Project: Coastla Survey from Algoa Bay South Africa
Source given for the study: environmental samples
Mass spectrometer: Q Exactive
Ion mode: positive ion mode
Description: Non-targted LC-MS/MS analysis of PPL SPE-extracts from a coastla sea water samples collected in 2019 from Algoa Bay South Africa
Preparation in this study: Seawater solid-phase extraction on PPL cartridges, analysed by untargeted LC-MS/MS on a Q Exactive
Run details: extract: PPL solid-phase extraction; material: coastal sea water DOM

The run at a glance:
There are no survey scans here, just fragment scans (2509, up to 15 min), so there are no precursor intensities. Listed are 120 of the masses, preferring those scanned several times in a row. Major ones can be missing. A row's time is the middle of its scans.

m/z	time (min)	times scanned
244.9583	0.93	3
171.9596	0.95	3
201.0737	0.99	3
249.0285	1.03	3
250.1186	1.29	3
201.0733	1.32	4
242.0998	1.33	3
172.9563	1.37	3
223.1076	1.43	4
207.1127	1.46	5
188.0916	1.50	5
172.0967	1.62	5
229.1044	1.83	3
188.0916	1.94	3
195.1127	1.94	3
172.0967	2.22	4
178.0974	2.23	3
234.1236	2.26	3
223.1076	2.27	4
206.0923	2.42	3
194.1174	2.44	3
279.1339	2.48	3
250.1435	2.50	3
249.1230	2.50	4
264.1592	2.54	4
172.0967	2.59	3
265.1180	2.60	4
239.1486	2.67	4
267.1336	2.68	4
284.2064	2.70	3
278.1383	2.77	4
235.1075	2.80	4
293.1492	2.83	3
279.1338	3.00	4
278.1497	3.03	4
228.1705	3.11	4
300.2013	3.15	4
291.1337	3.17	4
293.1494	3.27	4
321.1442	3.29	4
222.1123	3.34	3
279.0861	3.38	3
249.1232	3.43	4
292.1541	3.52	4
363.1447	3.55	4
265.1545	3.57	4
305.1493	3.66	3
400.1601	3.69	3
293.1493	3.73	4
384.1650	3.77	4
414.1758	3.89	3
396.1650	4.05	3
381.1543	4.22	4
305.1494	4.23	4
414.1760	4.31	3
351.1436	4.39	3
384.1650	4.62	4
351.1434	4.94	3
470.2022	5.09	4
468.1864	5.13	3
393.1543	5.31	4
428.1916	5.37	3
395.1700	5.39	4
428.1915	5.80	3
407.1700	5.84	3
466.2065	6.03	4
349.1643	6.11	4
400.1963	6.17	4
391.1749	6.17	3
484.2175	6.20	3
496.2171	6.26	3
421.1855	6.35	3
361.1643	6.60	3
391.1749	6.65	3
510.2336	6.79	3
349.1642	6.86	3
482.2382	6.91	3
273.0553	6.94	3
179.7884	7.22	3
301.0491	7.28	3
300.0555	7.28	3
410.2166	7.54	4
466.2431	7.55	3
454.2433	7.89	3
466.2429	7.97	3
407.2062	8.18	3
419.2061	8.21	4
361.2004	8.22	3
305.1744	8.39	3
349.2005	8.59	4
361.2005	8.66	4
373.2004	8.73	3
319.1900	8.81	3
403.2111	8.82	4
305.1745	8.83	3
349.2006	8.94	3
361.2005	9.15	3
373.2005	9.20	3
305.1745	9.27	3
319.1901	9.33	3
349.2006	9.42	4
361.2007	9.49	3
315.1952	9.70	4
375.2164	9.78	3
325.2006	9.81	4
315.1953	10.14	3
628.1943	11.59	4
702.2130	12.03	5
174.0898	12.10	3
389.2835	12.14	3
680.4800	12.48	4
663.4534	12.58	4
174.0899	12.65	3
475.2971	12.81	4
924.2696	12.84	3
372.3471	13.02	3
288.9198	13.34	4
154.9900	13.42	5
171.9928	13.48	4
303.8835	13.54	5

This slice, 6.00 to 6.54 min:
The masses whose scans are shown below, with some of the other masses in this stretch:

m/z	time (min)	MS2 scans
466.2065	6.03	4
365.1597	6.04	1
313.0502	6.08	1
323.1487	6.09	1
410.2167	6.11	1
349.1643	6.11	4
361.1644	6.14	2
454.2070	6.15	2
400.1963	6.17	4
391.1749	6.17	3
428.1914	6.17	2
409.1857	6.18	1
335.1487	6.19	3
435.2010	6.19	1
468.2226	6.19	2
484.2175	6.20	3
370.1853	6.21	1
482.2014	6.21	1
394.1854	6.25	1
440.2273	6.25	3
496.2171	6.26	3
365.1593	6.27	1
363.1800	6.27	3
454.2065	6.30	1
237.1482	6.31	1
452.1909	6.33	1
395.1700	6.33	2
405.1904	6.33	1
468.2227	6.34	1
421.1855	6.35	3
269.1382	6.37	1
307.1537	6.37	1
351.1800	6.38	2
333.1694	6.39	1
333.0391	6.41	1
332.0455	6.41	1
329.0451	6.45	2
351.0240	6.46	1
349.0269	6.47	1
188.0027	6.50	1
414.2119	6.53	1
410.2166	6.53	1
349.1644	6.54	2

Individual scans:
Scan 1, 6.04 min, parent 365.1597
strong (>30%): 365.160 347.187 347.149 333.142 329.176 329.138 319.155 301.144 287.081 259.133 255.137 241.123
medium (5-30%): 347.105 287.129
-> C19H25O7+; most likely C19H24O7 as [M+H]+. No structure assigned. Estimated probability 0.87.
Fragment ions: 365.160 = C19H25O7+ precursor | 347.149 = C19H23O6+ loss of H2O | 329.138 = C19H21O5+ loss of 2 H2O | 319.155 = C18H23O5+ loss of CH2O2 | 301.144 = C18H21O4+ loss of CH2O2 + H2O | 287.129 = C17H19O4+ loss of C2H6O3 | 259.133 = C16H19O3+ | 241.123 = C16H17O2+

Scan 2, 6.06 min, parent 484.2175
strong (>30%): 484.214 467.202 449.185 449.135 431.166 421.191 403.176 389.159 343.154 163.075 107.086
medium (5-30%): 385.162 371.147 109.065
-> C23H34NO10+; most likely C23H30O10 as [M+NH4]+. No structure assigned. Estimated probability 0.84.
Fragment ions: 484.214 = C23H34NO10+ precursor | 403.176 = C22H27O7+ | 389.159 = C21H25O7+ | 343.154 = C20H23O5+ | 163.075 = C10H11O2+ | 109.065 = C7H9O+ | 107.086 = C8H11+

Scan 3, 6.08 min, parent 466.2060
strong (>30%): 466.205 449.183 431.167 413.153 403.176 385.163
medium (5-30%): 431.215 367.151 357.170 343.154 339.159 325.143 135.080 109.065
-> C23H32NO9+; most likely C23H28O9 as [M+NH4]+. No structure assigned. Estimated probability 0.95.
Fragment ions: 466.205 = C23H32NO9+ precursor | 403.176 = C22H27O7+ loss of CH5NO2 | 357.170 = C21H25O5+ | 343.154 = C20H23O5+ | 339.159 = C21H23O4+ | 325.143 = C20H21O4+ | 109.065 = C7H9O+

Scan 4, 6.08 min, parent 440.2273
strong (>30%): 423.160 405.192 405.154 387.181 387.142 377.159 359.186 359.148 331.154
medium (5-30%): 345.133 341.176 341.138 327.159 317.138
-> C22H34NO8+; most likely C22H30O8 as [M+NH4]+. No structure assigned. Estimated probability 0.91.
Fragment ions: 387.181 = C22H27O6+ loss of 2 H2O + NH3 | 377.159 = C20H25O7+ | 359.186 = C21H27O5+ | 359.148 = C20H23O6+ | 345.133 = C19H21O6+ | 341.176 = C21H25O4+ | 341.138 = C20H21O5+ | 331.154 = C19H23O5+ | 327.159 = C20H23O4+

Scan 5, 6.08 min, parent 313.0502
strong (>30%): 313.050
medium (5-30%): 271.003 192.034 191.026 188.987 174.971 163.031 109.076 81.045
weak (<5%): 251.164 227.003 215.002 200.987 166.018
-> C14H15Cl2N2O2+; most likely C14H14Cl2N2O2 as [M+H]+. No structure assigned. Estimated probability 0.98. Class: Benzene and substituted derivatives.
Fragment ions: 313.050 = C14H15Cl2N2O2+ precursor | 271.003 = C11H9Cl2N2O2+ loss of C3H6 | 227.003 = C11H9Cl2O+ loss of C3H6N2O | 215.002 = C10H9Cl2O+ loss of C4H6N2O | 200.987 = C9H7Cl2O+ | 192.034 = C8H12Cl2N+ | 191.026 = C11H8ClO+ | 188.987 = C8H7Cl2O+ | 174.971 = C7H5Cl2O+ | 166.018 = C6H10Cl2N+ | 163.031 = C10H8Cl+ | 109.076 = C6H9N2+ | 81.045 = C4H5N2+

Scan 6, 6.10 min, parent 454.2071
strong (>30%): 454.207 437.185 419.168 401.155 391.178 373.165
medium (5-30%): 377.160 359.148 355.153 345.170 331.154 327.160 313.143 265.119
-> C22H32NO9+; most likely C22H28O9 as [M+NH4]+. No structure assigned. Estimated probability 0.91. Class: Prenol lipids.
Fragment ions: 454.207 = C22H32NO9+ precursor | 377.160 = C20H25O7+ loss of C2H7NO2 | 373.165 = C21H25O6+ | 359.148 = C20H23O6+ | 355.153 = C21H23O5+ | 345.170 = C20H25O5+ | 331.154 = C19H23O5+ | 327.160 = C20H23O4+ | 313.143 = C19H21O4+

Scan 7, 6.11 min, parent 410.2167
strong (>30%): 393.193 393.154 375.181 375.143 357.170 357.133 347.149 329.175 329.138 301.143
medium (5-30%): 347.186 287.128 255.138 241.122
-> C21H32NO7+; most likely C21H28O7 as [M+NH4]+. No structure assigned. Estimated probability 0.95.
Fragment ions: 375.181 = C21H27O6+ loss of H2O + NH3 | 357.170 = C21H25O5+ loss of 2 H2O + NH3 | 347.186 = C20H27O5+ loss of CH5NO2 | 347.149 = C19H23O6+ | 329.175 = C20H25O4+ | 329.138 = C19H21O5+ | 301.143 = C18H21O4+

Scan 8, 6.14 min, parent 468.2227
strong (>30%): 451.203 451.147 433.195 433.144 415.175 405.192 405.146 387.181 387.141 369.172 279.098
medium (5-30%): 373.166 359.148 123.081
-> Composition C23H34NO9+; not identified further. Estimated probability 0.91.
Fragment ions: 415.175 = C23H27O7+ loss of 2 H2O + NH3 | 405.192 = C22H29O7+ loss of CH5NO2 | 387.181 = C22H27O6+ | 373.166 = C21H25O6+ | 359.148 = C20H23O6+

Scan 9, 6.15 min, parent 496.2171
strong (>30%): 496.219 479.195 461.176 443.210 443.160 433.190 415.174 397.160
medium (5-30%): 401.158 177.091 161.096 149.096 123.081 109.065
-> Composition C24H34NO10+; not identified further. Estimated probability 0.99.
Fragment ions: 496.219 = C24H34NO10+ precursor | 177.091 = C11H13O2+ | 109.065 = C7H9O+

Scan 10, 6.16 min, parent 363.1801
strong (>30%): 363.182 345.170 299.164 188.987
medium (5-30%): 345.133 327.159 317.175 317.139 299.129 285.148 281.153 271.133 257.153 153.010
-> C20H27O6+; most likely C20H26O6 as [M+H]+. No structure assigned. Estimated probability 0.85.
Fragment ions: 363.182 = C20H27O6+ precursor | 345.170 = C20H25O5+ loss of H2O | 327.159 = C20H23O4+ loss of 2 H2O | 317.175 = C19H25O4+ loss of CH2O2 | 317.139 = C18H21O5+ loss of C2H6O | 299.164 = C19H23O3+ loss of CH2O2 + H2O | 299.129 = C18H19O4+ | 285.148 = C18H21O3+ loss of C2H6O3 | 281.153 = C19H21O2+ | 271.133 = C17H19O3+ loss of C3H8O3 | 257.153 = C17H21O2+

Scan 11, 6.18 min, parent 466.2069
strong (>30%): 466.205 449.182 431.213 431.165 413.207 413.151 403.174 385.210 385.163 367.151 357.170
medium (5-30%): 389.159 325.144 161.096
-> C23H32NO9+; most likely C23H28O9 as [M+NH4]+. No structure assigned. Estimated probability 0.94.
Fragment ions: 466.205 = C23H32NO9+ precursor | 449.182 = C23H29O9+ loss of NH3 | 389.159 = C21H25O7+ loss of C2H7NO2 | 357.170 = C21H25O5+ | 325.144 = C20H21O4+

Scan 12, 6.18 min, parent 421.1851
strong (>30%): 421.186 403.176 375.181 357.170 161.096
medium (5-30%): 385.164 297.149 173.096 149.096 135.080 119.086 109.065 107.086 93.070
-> C22H29O8+; most likely C22H28O8 as [M+H]+. No structure assigned. Estimated probability 0.84.
Ranked candidates for C22H28O8 [M+H]+: CC1CC12C(=O)C1=C(C(=O)C2O)C2(C)CCCC(C)(CC(=O)O)C2C(O)C1OC=O: 10% | something else: 90%
Fragment ions: 421.186 = C22H29O8+ precursor | 403.176 = C22H27O7+ loss of H2O | 375.181 = C21H27O6+ loss of CH2O2 | 357.170 = C21H25O5+ loss of CH2O2 + H2O | 297.149 = C19H21O3+ | 119.086 = C9H11+ | 109.065 = C7H9O+ | 107.086 = C8H11+ | 93.070 = C7H9+

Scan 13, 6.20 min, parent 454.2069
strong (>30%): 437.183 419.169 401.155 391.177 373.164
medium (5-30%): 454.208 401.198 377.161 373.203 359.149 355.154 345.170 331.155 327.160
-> C22H32NO9+; most likely C22H28O9 as [M+NH4]+. No structure assigned. Estimated probability 0.95.
Fragment ions: 454.208 = C22H32NO9+ precursor | 377.161 = C20H25O7+ loss of C2H7NO2 | 373.164 = C21H25O6+ | 359.149 = C20H23O6+ | 355.154 = C21H23O5+ | 345.170 = C20H25O5+ | 331.155 = C19H23O5+ | 327.160 = C20H23O4+

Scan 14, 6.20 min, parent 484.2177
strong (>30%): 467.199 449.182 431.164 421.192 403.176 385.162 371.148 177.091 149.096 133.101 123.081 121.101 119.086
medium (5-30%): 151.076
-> C23H34NO10+; most likely C23H30O10 as [M+NH4]+. No structure assigned. Estimated probability 0.85.
Fragment ions: 403.176 = C22H27O7+ | 177.091 = C11H13O2+ | 151.076 = C9H11O2+ | 119.086 = C9H11+

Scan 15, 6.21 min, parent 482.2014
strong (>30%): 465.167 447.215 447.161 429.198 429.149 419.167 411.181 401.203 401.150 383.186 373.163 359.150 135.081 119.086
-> Ion formula probably C23H32NO10+.

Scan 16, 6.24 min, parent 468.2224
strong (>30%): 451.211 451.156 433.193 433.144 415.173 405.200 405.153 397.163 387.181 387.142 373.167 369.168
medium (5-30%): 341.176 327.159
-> Composition C23H34NO9+; not identified further.

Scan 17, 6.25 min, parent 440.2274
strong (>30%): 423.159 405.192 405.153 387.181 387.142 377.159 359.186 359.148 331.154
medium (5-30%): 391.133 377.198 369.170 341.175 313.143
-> C22H34NO8+; most likely C22H30O8 as [M+NH4]+. No structure assigned. Estimated probability 0.95.
Fragment ions: 405.192 = C22H29O7+ loss of H2O + NH3 | 387.181 = C22H27O6+ loss of 2 H2O + NH3 | 377.159 = C20H25O7+ | 369.170 = C22H25O5+ | 359.186 = C21H27O5+ | 359.148 = C20H23O6+ | 341.175 = C21H25O4+ | 331.154 = C19H23O5+ | 313.143 = C19H21O4+

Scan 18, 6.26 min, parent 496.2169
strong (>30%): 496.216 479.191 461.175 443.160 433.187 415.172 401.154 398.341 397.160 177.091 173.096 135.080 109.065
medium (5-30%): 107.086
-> C24H34NO10+; most likely C24H30O10 as [M+NH4]+. No structure assigned. Estimated probability 0.96.
Fragment ions: 496.216 = C24H34NO10+ precursor | 479.191 = C24H31O10+ loss of NH3 | 177.091 = C11H13O2+ | 109.065 = C7H9O+ | 107.086 = C8H11+

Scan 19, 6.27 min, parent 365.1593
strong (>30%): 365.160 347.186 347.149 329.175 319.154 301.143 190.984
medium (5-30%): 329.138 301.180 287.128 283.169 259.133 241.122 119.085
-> C19H25O7+; most likely C19H24O7 as [M+H]+. No structure assigned. Estimated probability 0.87.
Ranked candidates for C19H24O7 [M+H]+: Nagilactone B, CC(C)c1oc(=O)cc2c1C(O)C1OC(=O)C3(C)CC(O)C(O)C2(C)C13: 8% | 6alpha-hydroxyeurycomalactone, CC1=CC(=O)C(O)C2(C)C1C(O)C(=O)C1(C)C3C(=O)OC(C3C)C(O)C12: 8% | CC1C2OC(=O)C1C1(C)C(=O)C=C3C4(C)OC4C(O)C(O)C3(C)C1C2O: 3% | something else: 81%
Fragment ions: 365.160 = C19H25O7+ precursor | 347.149 = C19H23O6+ loss of H2O | 329.138 = C19H21O5+ loss of 2 H2O | 319.154 = C18H23O5+ loss of CH2O2 | 301.143 = C18H21O4+ loss of CH2O2 + H2O | 287.128 = C17H19O4+ loss of C2H6O3 | 259.133 = C16H19O3+ | 241.122 = C16H17O2+ | 119.085 = C9H11+

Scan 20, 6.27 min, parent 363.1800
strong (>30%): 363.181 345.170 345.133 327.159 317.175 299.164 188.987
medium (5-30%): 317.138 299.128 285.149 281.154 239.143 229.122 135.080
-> C20H27O6+; most likely C20H26O6 as [M+H]+. No structure assigned. Estimated probability 0.83.
Fragment ions: 363.181 = C20H27O6+ precursor | 345.170 = C20H25O5+ loss of H2O | 327.159 = C20H23O4+ loss of 2 H2O | 317.175 = C19H25O4+ loss of CH2O2 | 317.138 = C18H21O5+ loss of C2H6O | 299.164 = C19H23O3+ loss of CH2O2 + H2O | 299.128 = C18H19O4+ | 285.149 = C18H21O3+ loss of C2H6O3 | 281.154 = C19H21O2+ | 239.143 = C17H19O+ | 229.122 = C15H17O2+

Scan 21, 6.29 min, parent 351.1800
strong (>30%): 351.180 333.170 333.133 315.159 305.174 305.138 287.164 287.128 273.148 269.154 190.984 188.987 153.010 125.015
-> C19H27O6+; most likely C19H26O6 as [M+H]+. No structure assigned. Estimated probability 0.90.
Fragment ions: 351.180 = C19H27O6+ precursor | 333.170 = C19H25O5+ loss of H2O | 315.159 = C19H23O4+ loss of 2 H2O | 305.174 = C18H25O4+ loss of CH2O2 | 305.138 = C17H21O5+ loss of C2H6O | 287.164 = C18H23O3+ loss of CH2O2 + H2O | 287.128 = C17H19O4+ | 273.148 = C17H21O3+ loss of C2H6O3 | 269.154 = C18H21O2+

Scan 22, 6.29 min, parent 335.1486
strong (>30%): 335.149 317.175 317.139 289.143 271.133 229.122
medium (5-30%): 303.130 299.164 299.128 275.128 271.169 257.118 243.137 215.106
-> C18H23O6+; most likely C18H22O6 as [M+H]+. No structure assigned. Estimated probability 0.72.
Fragment ions: 335.149 = C18H23O6+ precursor | 317.139 = C18H21O5+ loss of H2O | 299.128 = C18H19O4+ loss of 2 H2O | 289.143 = C17H21O4+ loss of CH2O2 | 275.128 = C16H19O4+ loss of C2H4O2 | 271.133 = C17H19O3+ loss of CH2O2 + H2O | 257.118 = C16H17O3+ loss of C2H6O3 | 243.137 = C16H19O2+ loss of C2H4O4 | 229.122 = C15H17O2+ | 215.106 = C14H15O2+

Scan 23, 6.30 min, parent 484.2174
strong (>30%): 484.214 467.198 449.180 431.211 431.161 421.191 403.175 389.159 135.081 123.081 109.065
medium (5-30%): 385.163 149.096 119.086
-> Ion formula probably C23H34NO10+. Estimated probability 0.76.
Fragment ions: 484.214 = C23H34NO10+ precursor | 449.180 = C23H29O9+ loss of H2O + NH3 | 403.175 = C22H27O7+ | 389.159 = C21H25O7+ | 119.086 = C9H11+ | 109.065 = C7H9O+

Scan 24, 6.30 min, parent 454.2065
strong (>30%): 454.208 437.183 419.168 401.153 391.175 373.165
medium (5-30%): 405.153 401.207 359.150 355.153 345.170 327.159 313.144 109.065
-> C22H32NO9+; most likely C22H28O9 as [M+NH4]+. No structure assigned. Estimated probability 0.95.
Fragment ions: 454.208 = C22H32NO9+ precursor | 391.175 = C21H27O7+ loss of CH5NO2 | 373.165 = C21H25O6+ | 359.150 = C20H23O6+ | 345.170 = C20H25O5+ | 327.159 = C20H23O4+ | 313.144 = C19H21O4+ | 109.065 = C7H9O+

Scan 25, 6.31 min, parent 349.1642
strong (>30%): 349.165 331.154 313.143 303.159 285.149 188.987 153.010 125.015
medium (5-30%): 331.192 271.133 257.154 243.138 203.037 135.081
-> C19H25O6+; most likely C19H24O6 as [M+H]+. No structure assigned. Estimated probability 0.87.
Fragment ions: 349.165 = C19H25O6+ precursor | 331.154 = C19H23O5+ loss of H2O | 313.143 = C19H21O4+ loss of 2 H2O | 303.159 = C18H23O4+ loss of CH2O2 | 285.149 = C18H21O3+ loss of CH2O2 + H2O | 271.133 = C17H19O3+ loss of C2H6O3 | 257.154 = C17H21O2+ loss of C2H4O4 | 243.138 = C16H19O2+

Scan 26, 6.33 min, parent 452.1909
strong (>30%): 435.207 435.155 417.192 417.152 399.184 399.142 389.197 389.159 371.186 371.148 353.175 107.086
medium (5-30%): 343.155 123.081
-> Ion formula probably C22H30NO9+. This ion alone may not settle the call.

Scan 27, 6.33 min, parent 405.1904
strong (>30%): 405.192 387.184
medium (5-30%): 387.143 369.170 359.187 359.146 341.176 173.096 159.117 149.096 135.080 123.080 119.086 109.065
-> C22H29O7+; most likely C22H28O7 as [M+H]+. No structure assigned. Estimated probability 0.82.
Fragment ions: 405.192 = C22H29O7+ precursor | 369.170 = C22H25O5+ loss of 2 H2O | 341.176 = C21H25O4+ loss of CH2O2 + H2O | 119.086 = C9H11+ | 109.065 = C7H9O+

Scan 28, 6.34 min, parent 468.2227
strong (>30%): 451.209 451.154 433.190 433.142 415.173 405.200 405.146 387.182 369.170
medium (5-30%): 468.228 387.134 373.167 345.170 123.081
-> Composition C23H34NO9+; not identified further. Estimated probability 1.00.
Fragment ions: 468.228 = C23H34NO9+ precursor | 405.200 = C18H31NO9+• | 369.170 = C22H25O5+ | 345.170 = C20H25O5+

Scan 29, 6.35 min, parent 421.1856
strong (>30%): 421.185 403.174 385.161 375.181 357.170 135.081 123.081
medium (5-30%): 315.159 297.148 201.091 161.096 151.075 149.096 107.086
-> C22H29O8+; most likely C22H28O8 as [M+H]+. No structure assigned. Estimated probability 0.88.
Fragment ions: 421.185 = C22H29O8+ precursor | 375.181 = C21H27O6+ loss of CH2O2 | 357.170 = C21H25O5+ loss of CH2O2 + H2O | 315.159 = C19H23O4+ | 297.148 = C19H21O3+ | 201.091 = C13H13O2+ | 151.075 = C9H11O2+ | 107.086 = C8H11+

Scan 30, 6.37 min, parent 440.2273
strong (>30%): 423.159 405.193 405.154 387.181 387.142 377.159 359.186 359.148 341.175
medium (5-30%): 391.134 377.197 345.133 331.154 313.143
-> C22H34NO8+; most likely C22H30O8 as [M+NH4]+. No structure assigned. Estimated probability 0.91.
Fragment ions: 387.181 = C22H27O6+ loss of 2 H2O + NH3 | 377.197 = C21H29O6+ loss of CH5NO2 | 377.159 = C20H25O7+ | 359.186 = C21H27O5+ | 345.133 = C19H21O6+ | 341.175 = C21H25O4+ | 331.154 = C19H23O5+ | 313.143 = C19H21O4+

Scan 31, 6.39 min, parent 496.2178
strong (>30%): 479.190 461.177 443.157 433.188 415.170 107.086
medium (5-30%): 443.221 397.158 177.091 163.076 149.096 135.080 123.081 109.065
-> Composition C24H34NO10+; not identified further. Estimated probability 0.99.
Fragment ions: 177.091 = C11H13O2+ | 163.076 = C10H11O2+ | 109.065 = C7H9O+ | 107.086 = C8H11+

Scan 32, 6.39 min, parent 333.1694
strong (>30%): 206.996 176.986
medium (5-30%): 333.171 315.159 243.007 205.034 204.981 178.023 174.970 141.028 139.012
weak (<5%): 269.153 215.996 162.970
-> Composition C19H25O5+; not identified further. This scan alone may not settle the call. Much of the strong signal is not assigned to this ion.

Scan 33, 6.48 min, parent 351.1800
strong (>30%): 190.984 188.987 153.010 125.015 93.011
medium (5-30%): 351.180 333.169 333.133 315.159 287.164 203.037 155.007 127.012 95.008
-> Composition C19H27O6+; not identified further. This scan alone may not settle the call.

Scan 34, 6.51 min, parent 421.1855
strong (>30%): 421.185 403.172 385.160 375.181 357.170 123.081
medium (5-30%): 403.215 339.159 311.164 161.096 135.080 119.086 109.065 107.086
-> C22H29O8+; most likely C22H28O8 as [M+H]+. No structure assigned. Estimated probability 0.90.
Fragment ions: 421.185 = C22H29O8+ precursor | 375.181 = C21H27O6+ loss of CH2O2 | 357.170 = C21H25O5+ loss of CH2O2 + H2O | 339.159 = C21H23O4+ | 311.164 = C20H23O3+ | 119.086 = C9H11+ | 109.065 = C7H9O+ | 107.086 = C8H11+

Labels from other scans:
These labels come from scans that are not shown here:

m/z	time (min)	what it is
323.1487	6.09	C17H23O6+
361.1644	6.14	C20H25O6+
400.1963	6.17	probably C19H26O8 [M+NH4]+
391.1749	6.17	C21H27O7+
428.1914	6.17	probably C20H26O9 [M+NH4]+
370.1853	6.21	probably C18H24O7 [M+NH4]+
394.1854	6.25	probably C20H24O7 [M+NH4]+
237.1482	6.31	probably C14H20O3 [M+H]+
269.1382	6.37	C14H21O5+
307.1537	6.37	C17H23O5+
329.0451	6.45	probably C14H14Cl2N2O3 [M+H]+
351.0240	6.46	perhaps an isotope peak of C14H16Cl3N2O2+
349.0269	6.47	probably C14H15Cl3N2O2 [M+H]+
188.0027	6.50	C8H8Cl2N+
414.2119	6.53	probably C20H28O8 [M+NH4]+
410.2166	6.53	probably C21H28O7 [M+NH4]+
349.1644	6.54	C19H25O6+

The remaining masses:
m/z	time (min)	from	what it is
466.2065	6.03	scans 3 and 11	probably C23H28O9 [M+NH4]+
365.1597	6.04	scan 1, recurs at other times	probably C19H24O7 [M+H]+ (perhaps background, or a peak's tail)
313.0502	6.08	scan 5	probably C14H14Cl2N2O2 [M+H]+
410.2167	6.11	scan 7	probably C21H28O7 [M+NH4]+
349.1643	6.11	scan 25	probably C19H24O6 [M+H]+
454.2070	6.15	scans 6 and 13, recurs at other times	probably C22H28O9 [M+NH4]+ (perhaps background, or a peak's tail)
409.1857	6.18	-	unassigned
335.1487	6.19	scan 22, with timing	probably [M+H-H2O]+ of the molecule that gives 370.1853 (C18H24O7)
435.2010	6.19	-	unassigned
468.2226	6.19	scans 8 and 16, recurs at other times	C23H34NO9+ (perhaps background, or a peak's tail)
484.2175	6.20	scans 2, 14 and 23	probably C23H30O10 [M+NH4]+
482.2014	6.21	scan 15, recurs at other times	tentatively C23H32NO10+ (perhaps background, or a peak's tail)
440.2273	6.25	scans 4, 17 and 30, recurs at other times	probably C22H30O8 [M+NH4]+ (perhaps background, or a peak's tail)
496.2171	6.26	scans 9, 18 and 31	probably C24H30O10 [M+NH4]+
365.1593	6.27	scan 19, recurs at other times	probably C19H24O7 [M+H]+ (perhaps background, or a peak's tail)
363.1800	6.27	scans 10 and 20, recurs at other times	probably C20H26O6 [M+H]+ (perhaps background, or a peak's tail)
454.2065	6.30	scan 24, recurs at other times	probably C22H28O9 [M+NH4]+ (perhaps background, or a peak's tail)
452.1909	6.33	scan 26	tentatively C22H30NO9+
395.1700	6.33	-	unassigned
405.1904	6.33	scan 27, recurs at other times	probably C22H28O7 [M+H]+ (perhaps background, or a peak's tail)
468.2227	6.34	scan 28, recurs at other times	C23H34NO9+ (perhaps background, or a peak's tail)
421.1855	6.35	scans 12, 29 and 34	probably C22H28O8 [M+H]+
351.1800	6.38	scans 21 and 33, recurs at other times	probably C19H26O6 [M+H]+ (perhaps background, or a peak's tail)
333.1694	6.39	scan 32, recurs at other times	probably C19H25O5+ (the spectrum may be mixed) (perhaps background, or a peak's tail)
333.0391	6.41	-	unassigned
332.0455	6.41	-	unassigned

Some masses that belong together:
- At 6.21 min, 2 masses probably come from one molecule, C18H24O7: 370.1853 [M+NH4]+ and 335.1487 [M+H-H2O]+.